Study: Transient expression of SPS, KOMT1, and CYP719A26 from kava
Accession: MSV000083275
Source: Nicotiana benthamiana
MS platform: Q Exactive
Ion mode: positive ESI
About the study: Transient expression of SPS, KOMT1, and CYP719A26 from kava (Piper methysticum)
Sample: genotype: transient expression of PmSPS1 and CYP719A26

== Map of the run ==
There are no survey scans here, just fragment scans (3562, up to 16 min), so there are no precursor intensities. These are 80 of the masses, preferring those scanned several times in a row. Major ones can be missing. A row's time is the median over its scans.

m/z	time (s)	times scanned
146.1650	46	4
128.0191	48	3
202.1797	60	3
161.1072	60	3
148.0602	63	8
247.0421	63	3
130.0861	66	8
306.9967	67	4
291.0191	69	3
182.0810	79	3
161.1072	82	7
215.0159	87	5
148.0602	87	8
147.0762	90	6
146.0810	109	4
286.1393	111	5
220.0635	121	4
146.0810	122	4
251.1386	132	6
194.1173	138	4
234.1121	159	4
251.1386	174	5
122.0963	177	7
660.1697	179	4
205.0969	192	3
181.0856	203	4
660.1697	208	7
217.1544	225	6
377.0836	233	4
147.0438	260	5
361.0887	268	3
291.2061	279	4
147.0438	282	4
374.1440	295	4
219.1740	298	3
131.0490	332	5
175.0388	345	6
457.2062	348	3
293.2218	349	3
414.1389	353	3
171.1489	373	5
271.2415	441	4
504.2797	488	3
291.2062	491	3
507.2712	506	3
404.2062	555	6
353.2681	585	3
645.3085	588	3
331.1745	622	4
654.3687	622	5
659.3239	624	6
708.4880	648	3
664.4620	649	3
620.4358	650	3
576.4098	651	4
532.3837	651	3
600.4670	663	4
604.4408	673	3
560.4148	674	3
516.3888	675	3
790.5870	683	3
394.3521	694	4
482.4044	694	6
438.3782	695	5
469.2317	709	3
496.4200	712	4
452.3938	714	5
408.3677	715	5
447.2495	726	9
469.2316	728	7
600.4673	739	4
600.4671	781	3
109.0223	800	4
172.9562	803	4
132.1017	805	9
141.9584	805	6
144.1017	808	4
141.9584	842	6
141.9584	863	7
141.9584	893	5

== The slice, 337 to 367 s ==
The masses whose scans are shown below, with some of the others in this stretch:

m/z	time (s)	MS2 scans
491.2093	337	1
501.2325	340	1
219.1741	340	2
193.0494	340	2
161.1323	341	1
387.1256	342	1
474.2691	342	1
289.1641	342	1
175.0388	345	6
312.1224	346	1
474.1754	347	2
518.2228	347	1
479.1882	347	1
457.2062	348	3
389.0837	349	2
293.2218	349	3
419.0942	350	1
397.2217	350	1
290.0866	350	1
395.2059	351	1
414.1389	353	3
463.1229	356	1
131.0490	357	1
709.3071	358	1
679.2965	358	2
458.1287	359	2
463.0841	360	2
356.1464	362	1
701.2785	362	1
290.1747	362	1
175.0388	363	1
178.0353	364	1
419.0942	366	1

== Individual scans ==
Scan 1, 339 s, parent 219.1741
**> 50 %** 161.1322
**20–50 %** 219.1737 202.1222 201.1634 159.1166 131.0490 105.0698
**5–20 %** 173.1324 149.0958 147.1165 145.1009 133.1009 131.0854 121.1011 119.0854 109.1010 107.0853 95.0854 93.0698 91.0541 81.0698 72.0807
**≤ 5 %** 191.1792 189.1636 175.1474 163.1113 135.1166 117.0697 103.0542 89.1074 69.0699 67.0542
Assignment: The ion is C15H23O+. (p = 1.00).
Peak formulas, by exact mass:
- 81.0698 C6H9+ (C9H14O lost)
- 91.0541 C7H7+ (C8H16O lost)
- 93.0698 C7H9+ (C8H14O lost)
- 95.0854 C7H11+ (C8H12O lost)
- 105.0698 C8H9+ (C7H14O lost)
- 107.0853 C8H11+ (C7H12O lost)
- 109.1010 C8H13+ (C7H10O lost)
- 119.0854 C9H11+ (C6H12O lost)
- 121.1011 C9H13+ (C6H10O lost)
- 131.0854 C10H11+ (C5H12O lost)
- 133.1009 C10H13+ (C5H10O lost)
- 145.1009 C11H13+ (C4H10O lost)
- 147.1165 C11H15+ (C4H8O lost)
- 149.0958 C10H13O+ (C5H10 lost)
- 159.1166 C12H15+ (C3H8O lost)
- 161.1322 C12H17+ (C3H6O lost)
- 173.1324 C13H17+ (C2H6O lost)
- 189.1636 C14H21+ (CH2O lost)
- 201.1634 C15H21+ (H2O lost)
- 219.1737 C15H23O+ precursor

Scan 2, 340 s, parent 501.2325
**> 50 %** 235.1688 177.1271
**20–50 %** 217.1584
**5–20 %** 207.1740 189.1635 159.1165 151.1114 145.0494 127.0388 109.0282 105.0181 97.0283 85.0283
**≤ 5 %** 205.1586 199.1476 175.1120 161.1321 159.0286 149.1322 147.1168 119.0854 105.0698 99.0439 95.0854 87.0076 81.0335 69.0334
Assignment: The ion is C24H37O11+. (p = 0.97).
Peak formulas, by exact mass:
- 85.0283 C4H5O2+
- 97.0283 C5H5O2+
- 105.0181 C3H5O4+
- 109.0282 C6H5O2+
- 127.0388 C6H7O3+
- 145.0494 C6H9O4+
- 151.1114 C10H15O+
- 159.0286 C6H7O5+
- 159.1165 C12H15+
- 161.1321 C12H17+
- 177.1271 C12H17O+
- 189.1635 C14H21+
- 199.1476 C15H19+
- 207.1740 C14H23O+
- 217.1584 C15H21O+
- 235.1688 C15H23O2+

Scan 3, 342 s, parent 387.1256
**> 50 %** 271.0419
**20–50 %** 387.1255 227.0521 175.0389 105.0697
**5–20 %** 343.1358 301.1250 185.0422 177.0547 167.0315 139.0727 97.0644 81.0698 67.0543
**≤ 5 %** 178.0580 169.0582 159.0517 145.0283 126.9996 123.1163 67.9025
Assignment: C15H24NaO10+; most likely C15H24O10 as [M+Na]+. No structure assigned. (p = 0.98).
Peak formulas, by exact mass:
- 67.0543 C5H7+
- 81.0698 C6H9+
- 97.0644 C6H9O+
- 105.0697 C8H9+
- 126.9996 C3H4NaO4+
- 139.0727 C6H12NaO2+
- 145.0283 C9H5O2+
- 167.0315 C6H8NaO4+
- 175.0389 C10H7O3+
- 177.0547 C10H9O3+
- 185.0422 C6H10NaO5+
- 227.0521 C8H12NaO6+ (C7H12O4 lost)
- 271.0419 C9H12NaO8+ (C6H12O2 lost)
- 301.1250 C12H22NaO7+ (C3H2O3 lost)
- 343.1358 C14H24NaO8+ (CO2 lost)
- 387.1255 C15H24NaO10+ precursor
Possible structures for C15H24O10 [M+Na]+ (probability):
- CCCCCC(=O)OC1OC(COC(=O)CC(=O)O)C(O)C(O)C1O (in silico), p=0.17
- something else, p=0.83

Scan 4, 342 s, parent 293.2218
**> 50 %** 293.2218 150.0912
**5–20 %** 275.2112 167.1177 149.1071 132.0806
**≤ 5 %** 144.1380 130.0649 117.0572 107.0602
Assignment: C17H29N2O2+; most likely C17H28N2O2 as [M+H]+. No structure assigned. (p = 0.99).
Peak formulas, by exact mass:
- 130.0649 C9H8N+
- 132.0806 C9H10N+ (C8H19NO2 lost)
- 144.1380 C8H18NO+ (C9H11NO lost)
- 149.1071 C9H13N2+ (C8H16O2 lost)
- 150.0912 C9H12NO+ (C8H17NO lost)
- 167.1177 C9H15N2O+ (C8H14O lost)
- 275.2112 C17H27N2O+ (H2O lost)
- 293.2218 C17H29N2O2+ precursor

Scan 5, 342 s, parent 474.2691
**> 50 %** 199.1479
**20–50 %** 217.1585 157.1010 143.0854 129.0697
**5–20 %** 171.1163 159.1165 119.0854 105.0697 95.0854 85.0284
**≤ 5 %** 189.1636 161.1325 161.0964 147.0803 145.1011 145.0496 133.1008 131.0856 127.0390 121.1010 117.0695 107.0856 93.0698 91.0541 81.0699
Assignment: C23H40NO9+; most likely C23H36O9 as [M+NH4]+. No structure assigned. (p = 0.99).
Peak formulas, by exact mass:
- 85.0284 C4H5O2+
- 93.0698 C7H9+
- 95.0854 C7H11+
- 105.0697 C8H9+
- 107.0856 C8H11+
- 117.0695 C9H9+
- 119.0854 C9H11+
- 129.0697 C10H9+
- 131.0856 C10H11+
- 133.1008 C10H13+
- 143.0854 C11H11+
- 157.1010 C12H13+
- 159.1165 C12H15+
- 171.1163 C13H15+
- 189.1636 C14H21+
- 199.1479 C15H19+
- 217.1585 C15H21O+

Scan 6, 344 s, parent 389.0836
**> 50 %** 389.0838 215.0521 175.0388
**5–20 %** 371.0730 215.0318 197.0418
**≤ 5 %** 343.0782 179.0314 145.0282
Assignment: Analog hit: Methyl chlorogenate | COC(=O)C1(O)CC(O)C(O)C(OC(=O)C=Cc2ccc(O)c(O)c2)C1 | [M+Na]+ | delta -2.0157 | -H2. Formula C17H18O9, [M+Na]+. Suggests two fewer hydrogens (one more ring or double bond). The formula is firmer than the structure.
Peak formulas, by exact mass:
- 175.0388 C10H7O3+
- 179.0314 C7H8NaO4+
- 197.0418 C7H10NaO5+ (C10H8O4 lost)
- 215.0318 C10H8NaO4+ (C7H10O5 lost)
- 215.0521 C7H12NaO6+ (C10H6O3 lost)
- 343.0782 C16H16NaO7+ (CH2O2 lost)
- 371.0730 C17H16NaO8+ (H2O lost)
- 389.0838 C17H18NaO9+ precursor

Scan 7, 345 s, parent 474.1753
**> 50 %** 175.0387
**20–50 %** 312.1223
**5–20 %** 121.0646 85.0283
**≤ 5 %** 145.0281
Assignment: Level 4: C24H28NO9+.
Peak formulas, by exact mass:
- 85.0283 C4H5O2+
- 121.0646 C8H9O+
- 175.0387 C10H7O3+
- 312.1223 C18H18NO4+ (C6H10O5 lost)

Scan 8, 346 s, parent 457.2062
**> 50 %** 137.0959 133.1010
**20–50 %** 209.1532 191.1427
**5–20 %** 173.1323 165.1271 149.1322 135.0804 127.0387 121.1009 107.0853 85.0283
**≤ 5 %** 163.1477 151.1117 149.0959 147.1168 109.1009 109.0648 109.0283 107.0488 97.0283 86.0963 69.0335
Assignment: The ion is C22H33O10+. (p = 1.00). Class: Fatty Acyls.
Peak formulas, by exact mass:
- 69.0335 C4H5O+
- 85.0283 C4H5O2+
- 107.0853 C8H11+
- 121.1009 C9H13+
- 127.0387 C6H7O3+
- 133.1010 C10H13+
- 135.0804 C9H11O+
- 137.0959 C9H13O+
- 149.1322 C11H17+
- 151.1117 C10H15O+
- 165.1271 C11H17O+
- 173.1323 C13H17+
- 191.1427 C13H19O+
- 209.1532 C13H21O2+

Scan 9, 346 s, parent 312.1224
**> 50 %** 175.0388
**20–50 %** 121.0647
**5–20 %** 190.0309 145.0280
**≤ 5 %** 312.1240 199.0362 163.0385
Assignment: The ion is C18H18NO4+. (p = 1.00). Class: Cinnamic acids and derivatives.
Peak formulas, by exact mass:
- 121.0647 C8H9O+ (C10H9NO3 lost)
- 145.0280 C9H5O2+ (C9H13NO2 lost)
- 175.0388 C10H7O3+ (C8H11NO lost)
- 312.1240 C18H18NO4+ precursor

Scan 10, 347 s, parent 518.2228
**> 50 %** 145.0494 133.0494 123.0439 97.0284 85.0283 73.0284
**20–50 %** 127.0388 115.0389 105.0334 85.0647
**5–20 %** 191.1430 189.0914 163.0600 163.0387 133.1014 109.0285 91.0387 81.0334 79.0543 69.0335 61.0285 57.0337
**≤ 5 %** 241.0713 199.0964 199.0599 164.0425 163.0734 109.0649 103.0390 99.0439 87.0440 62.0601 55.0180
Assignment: C23H36NO12+; most likely C23H32O12 as [M+NH4]+. No structure assigned. (p = 0.98).
Peak formulas, by exact mass:
- 57.0337 C3H5O+
- 61.0285 C2H5O2+
- 69.0335 C4H5O+
- 73.0284 C3H5O2+
- 79.0543 C6H7+
- 81.0334 C5H5O+
- 85.0283 C4H5O2+
- 85.0647 C5H9O+
- 87.0440 C4H7O2+
- 91.0387 C3H7O3+
- 97.0284 C5H5O2+
- 99.0439 C5H7O2+
- 103.0390 C4H7O3+
- 105.0334 C7H5O+
- 109.0285 C6H5O2+
- 115.0389 C5H7O3+
- 123.0439 C7H7O2+
- 127.0388 C6H7O3+
- 133.0494 C5H9O4+
- 133.1014 C10H13+
- 145.0494 C6H9O4+
- 163.0387 C9H7O3+
- 163.0600 C6H11O5+
- 189.0914 C12H13O2+
- 191.1430 C13H19O+
- 199.0964 C10H15O4+
- 241.0713 C11H13O6+

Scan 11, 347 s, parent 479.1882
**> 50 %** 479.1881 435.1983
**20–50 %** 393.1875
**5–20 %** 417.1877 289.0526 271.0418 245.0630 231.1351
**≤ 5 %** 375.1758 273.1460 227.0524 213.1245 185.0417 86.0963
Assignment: C22H32NaO10+; most likely C22H32O10 as [M+Na]+. No structure assigned. (p = 0.97).
Peak formulas, by exact mass:
- 231.1351 C13H20NaO2+
- 245.0630 C8H14NaO7+
- 271.0418 C9H12NaO8+
- 289.0526 C9H14NaO9+ (C13H18O lost)
- 393.1875 C19H30NaO7+ (C3H2O3 lost)
- 417.1877 C21H30NaO7+ (CH2O3 lost)
- 435.1983 C21H32NaO8+ (CO2 lost)
- 479.1881 C22H32NaO10+ precursor
Possible structures for C22H32O10 [M+Na]+ (probability):
- CC1=CC(=O)CC(C)(C)C1C=CC(C)OC1OC(COC(=O)CC(=O)O)C(O)C(O)C1O (in silico), p=0.16
- something else, p=0.84

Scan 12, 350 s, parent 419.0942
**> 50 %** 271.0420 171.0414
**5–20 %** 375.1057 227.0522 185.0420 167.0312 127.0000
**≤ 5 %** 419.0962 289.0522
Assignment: C18H20NaO10+; most likely C18H20O10 as [M+Na]+. No structure assigned. (p = 0.99).
Peak formulas, by exact mass:
- 127.0000 C3H4NaO4+
- 167.0312 C6H8NaO4+
- 171.0414 C9H8NaO2+
- 185.0420 C6H10NaO5+
- 227.0522 C8H12NaO6+ (C10H8O4 lost)
- 271.0420 C9H12NaO8+ (C9H8O2 lost)
- 375.1057 C17H20NaO8+ (CO2 lost)
- 419.0962 C18H20NaO10+ precursor
Possible structures for C18H20O10 [M+Na]+ (probability):
- O=C(O)CC(=O)OCC1OC(OC(=O)C=Cc2ccccc2)C(O)C(O)C1O (in silico), p=0.20
- something else, p=0.80

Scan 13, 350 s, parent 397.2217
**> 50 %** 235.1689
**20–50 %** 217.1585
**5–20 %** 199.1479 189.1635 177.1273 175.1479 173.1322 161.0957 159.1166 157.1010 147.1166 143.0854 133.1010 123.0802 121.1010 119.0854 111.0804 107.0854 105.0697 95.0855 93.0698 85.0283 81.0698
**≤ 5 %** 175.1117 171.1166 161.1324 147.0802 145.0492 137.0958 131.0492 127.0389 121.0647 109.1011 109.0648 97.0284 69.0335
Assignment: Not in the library, but it fragments like a known compound (CC1=C2CC(=O)C(C)C2CC(O)(C(C)(C)O)C(OC2OC(CO)C(O)C(O)C2O)C1) offset by -34.0055 = -H2O2. Ion C21H33O7+, neutral C21H32O7. The formula is firmer than the structure.
Peak formulas, by exact mass:
- 69.0335 C4H5O+
- 81.0698 C6H9+
- 85.0283 C4H5O2+
- 93.0698 C7H9+
- 95.0855 C7H11+
- 105.0697 C8H9+
- 107.0854 C8H11+
- 109.0648 C7H9O+
- 109.1011 C8H13+
- 119.0854 C9H11+
- 121.1010 C9H13+
- 123.0802 C8H11O+
- 133.1010 C10H13+
- 137.0958 C9H13O+
- 147.1166 C11H15+
- 159.1166 C12H15+
- 173.1322 C13H17+
- 175.1479 C13H19+
- 199.1479 C15H19+ (C6H14O7 lost)
- 217.1585 C15H21O+ (C6H12O6 lost)
- 235.1689 C15H23O2+ (C6H10O5 lost)

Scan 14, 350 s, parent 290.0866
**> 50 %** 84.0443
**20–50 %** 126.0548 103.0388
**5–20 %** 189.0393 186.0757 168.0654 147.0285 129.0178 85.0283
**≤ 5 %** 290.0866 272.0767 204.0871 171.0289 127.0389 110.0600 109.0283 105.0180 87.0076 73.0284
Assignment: The ion is C11H16NO8+. (p = 0.98).
Peak formulas, by exact mass:
- 84.0443 C4H6NO+
- 85.0283 C4H5O2+
- 103.0388 C4H7O3+ (C7H9NO5 lost)
- 126.0548 C6H8NO2+ (C5H8O6 lost)
- 129.0178 C5H5O4+ (C6H11NO4 lost)
- 147.0285 C5H7O5+ (C6H9NO3 lost)
- 168.0654 C8H10NO3+ (C3H6O5 lost)
- 186.0757 C8H12NO4+ (C3H4O4 lost)
- 189.0393 C7H9O6+ (C4H7NO2 lost)
- 290.0866 C11H16NO8+ precursor

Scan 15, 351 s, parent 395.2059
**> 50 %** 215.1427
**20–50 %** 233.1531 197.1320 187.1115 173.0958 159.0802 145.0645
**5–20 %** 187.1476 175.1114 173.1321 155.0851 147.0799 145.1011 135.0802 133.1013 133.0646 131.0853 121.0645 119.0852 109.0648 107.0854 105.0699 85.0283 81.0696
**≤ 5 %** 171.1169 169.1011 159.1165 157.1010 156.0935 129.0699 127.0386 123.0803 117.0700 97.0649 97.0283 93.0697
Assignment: The ion is C21H31O7+. (p = 0.99).
Peak formulas, by exact mass:
- 81.0696 C6H9+
- 85.0283 C4H5O2+
- 93.0697 C7H9+
- 97.0649 C6H9O+
- 105.0699 C8H9+
- 107.0854 C8H11+
- 109.0648 C7H9O+
- 119.0852 C9H11+
- 121.0645 C8H9O+
- 127.0386 C6H7O3+
- 131.0853 C10H11+
- 133.0646 C9H9O+
- 133.1013 C10H13+
- 135.0802 C9H11O+
- 145.0645 C10H9O+
- 145.1011 C11H13+
- 147.0799 C10H11O+
- 155.0851 C12H11+
- 157.1010 C12H13+
- 159.0802 C11H11O+
- 159.1165 C12H15+
- 169.1011 C13H13+
- 173.0958 C12H13O+
- 173.1321 C13H17+
- 175.1114 C12H15O+
- 187.1115 C13H15O+
- 187.1476 C14H19+
- 197.1320 C15H17+ (C6H14O7 lost)
- 215.1427 C15H19O+ (C6H12O6 lost)
- 233.1531 C15H21O2+ (C6H10O5 lost)

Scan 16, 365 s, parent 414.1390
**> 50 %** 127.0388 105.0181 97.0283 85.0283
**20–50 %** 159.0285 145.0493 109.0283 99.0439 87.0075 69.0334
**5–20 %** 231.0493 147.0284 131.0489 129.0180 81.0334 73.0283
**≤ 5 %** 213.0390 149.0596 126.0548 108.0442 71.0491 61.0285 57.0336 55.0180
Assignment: This mass peaks at the same time as that of scan 12, and the two masses fit one molecule, C18H20O10, as [M+Na]+ there and [M+NH4]+ here. So this ion is probably C18H24NO10+.
Peak formulas, by exact mass:
- 69.0334 C4H5O+
- 71.0491 C4H7O+
- 73.0283 C3H5O2+
- 81.0334 C5H5O+
- 85.0283 C4H5O2+
- 87.0075 C3H3O3+
- 97.0283 C5H5O2+
- 99.0439 C5H7O2+
- 105.0181 C3H5O4+
- 109.0283 C6H5O2+
- 127.0388 C6H7O3+
- 129.0180 C5H5O4+
- 131.0489 C9H7O+
- 145.0493 C6H9O4+
- 147.0284 C5H7O5+
- 149.0596 C9H9O2+
- 159.0285 C6H7O5+
- 231.0493 C9H11O7+ (C9H13NO3 lost)

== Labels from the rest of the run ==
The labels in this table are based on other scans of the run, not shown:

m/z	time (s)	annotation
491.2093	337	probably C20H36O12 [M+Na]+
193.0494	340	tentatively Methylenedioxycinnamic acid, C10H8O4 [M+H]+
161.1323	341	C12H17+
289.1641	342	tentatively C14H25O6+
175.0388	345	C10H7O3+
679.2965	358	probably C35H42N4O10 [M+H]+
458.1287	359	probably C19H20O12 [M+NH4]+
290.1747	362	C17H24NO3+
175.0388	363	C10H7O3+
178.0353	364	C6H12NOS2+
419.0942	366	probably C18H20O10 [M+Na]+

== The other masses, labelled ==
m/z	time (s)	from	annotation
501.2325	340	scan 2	C24H37O11+
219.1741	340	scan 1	C15H23O+
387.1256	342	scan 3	probably C15H24O10 [M+Na]+
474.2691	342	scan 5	probably C23H36O9 [M+NH4]+
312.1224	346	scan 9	C18H18NO4+
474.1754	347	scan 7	C24H28NO9+
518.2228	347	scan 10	probably C23H32O12 [M+NH4]+
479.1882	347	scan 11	probably C22H32O10 [M+Na]+
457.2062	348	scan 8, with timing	probably [M+H]+ of the molecule that gives 479.1882 (C22H32O10)
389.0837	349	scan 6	probably C17H18O9 [M+Na]+
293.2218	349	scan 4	probably C17H28N2O2 [M+H]+
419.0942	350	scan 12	probably C18H20O10 [M+Na]+
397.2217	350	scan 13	C21H33O7+
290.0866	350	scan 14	C11H16NO8+
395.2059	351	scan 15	C21H31O7+
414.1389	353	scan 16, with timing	probably [M+NH4]+ of the molecule that gives 419.0942 (C18H20O10)
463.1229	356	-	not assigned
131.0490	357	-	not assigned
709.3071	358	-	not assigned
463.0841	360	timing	probably [M+Na]+ of the molecule that gives 458.1287 (C19H20O12)
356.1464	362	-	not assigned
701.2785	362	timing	probably [M+Na]+ of the molecule that gives 679.2965 (C35H42N4O10)

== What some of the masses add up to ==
- At 347 s, 2 masses probably come from one molecule, C22H32O10: 479.1882 [M+Na]+ and 457.2062 [M+H]+.
- At 350 s, 2 masses probably come from one molecule, C18H20O10: 419.0942 [M+Na]+ and 414.1389 [M+NH4]+.
- At 358 s, 2 masses probably come from one molecule, C35H42N4O10: 679.2965 [M+H]+ and 701.2785 [M+Na]+.
- At 359 s, 2 masses probably come from one molecule, C19H20O12: 458.1287 [M+NH4]+ and 463.0841 [M+Na]+.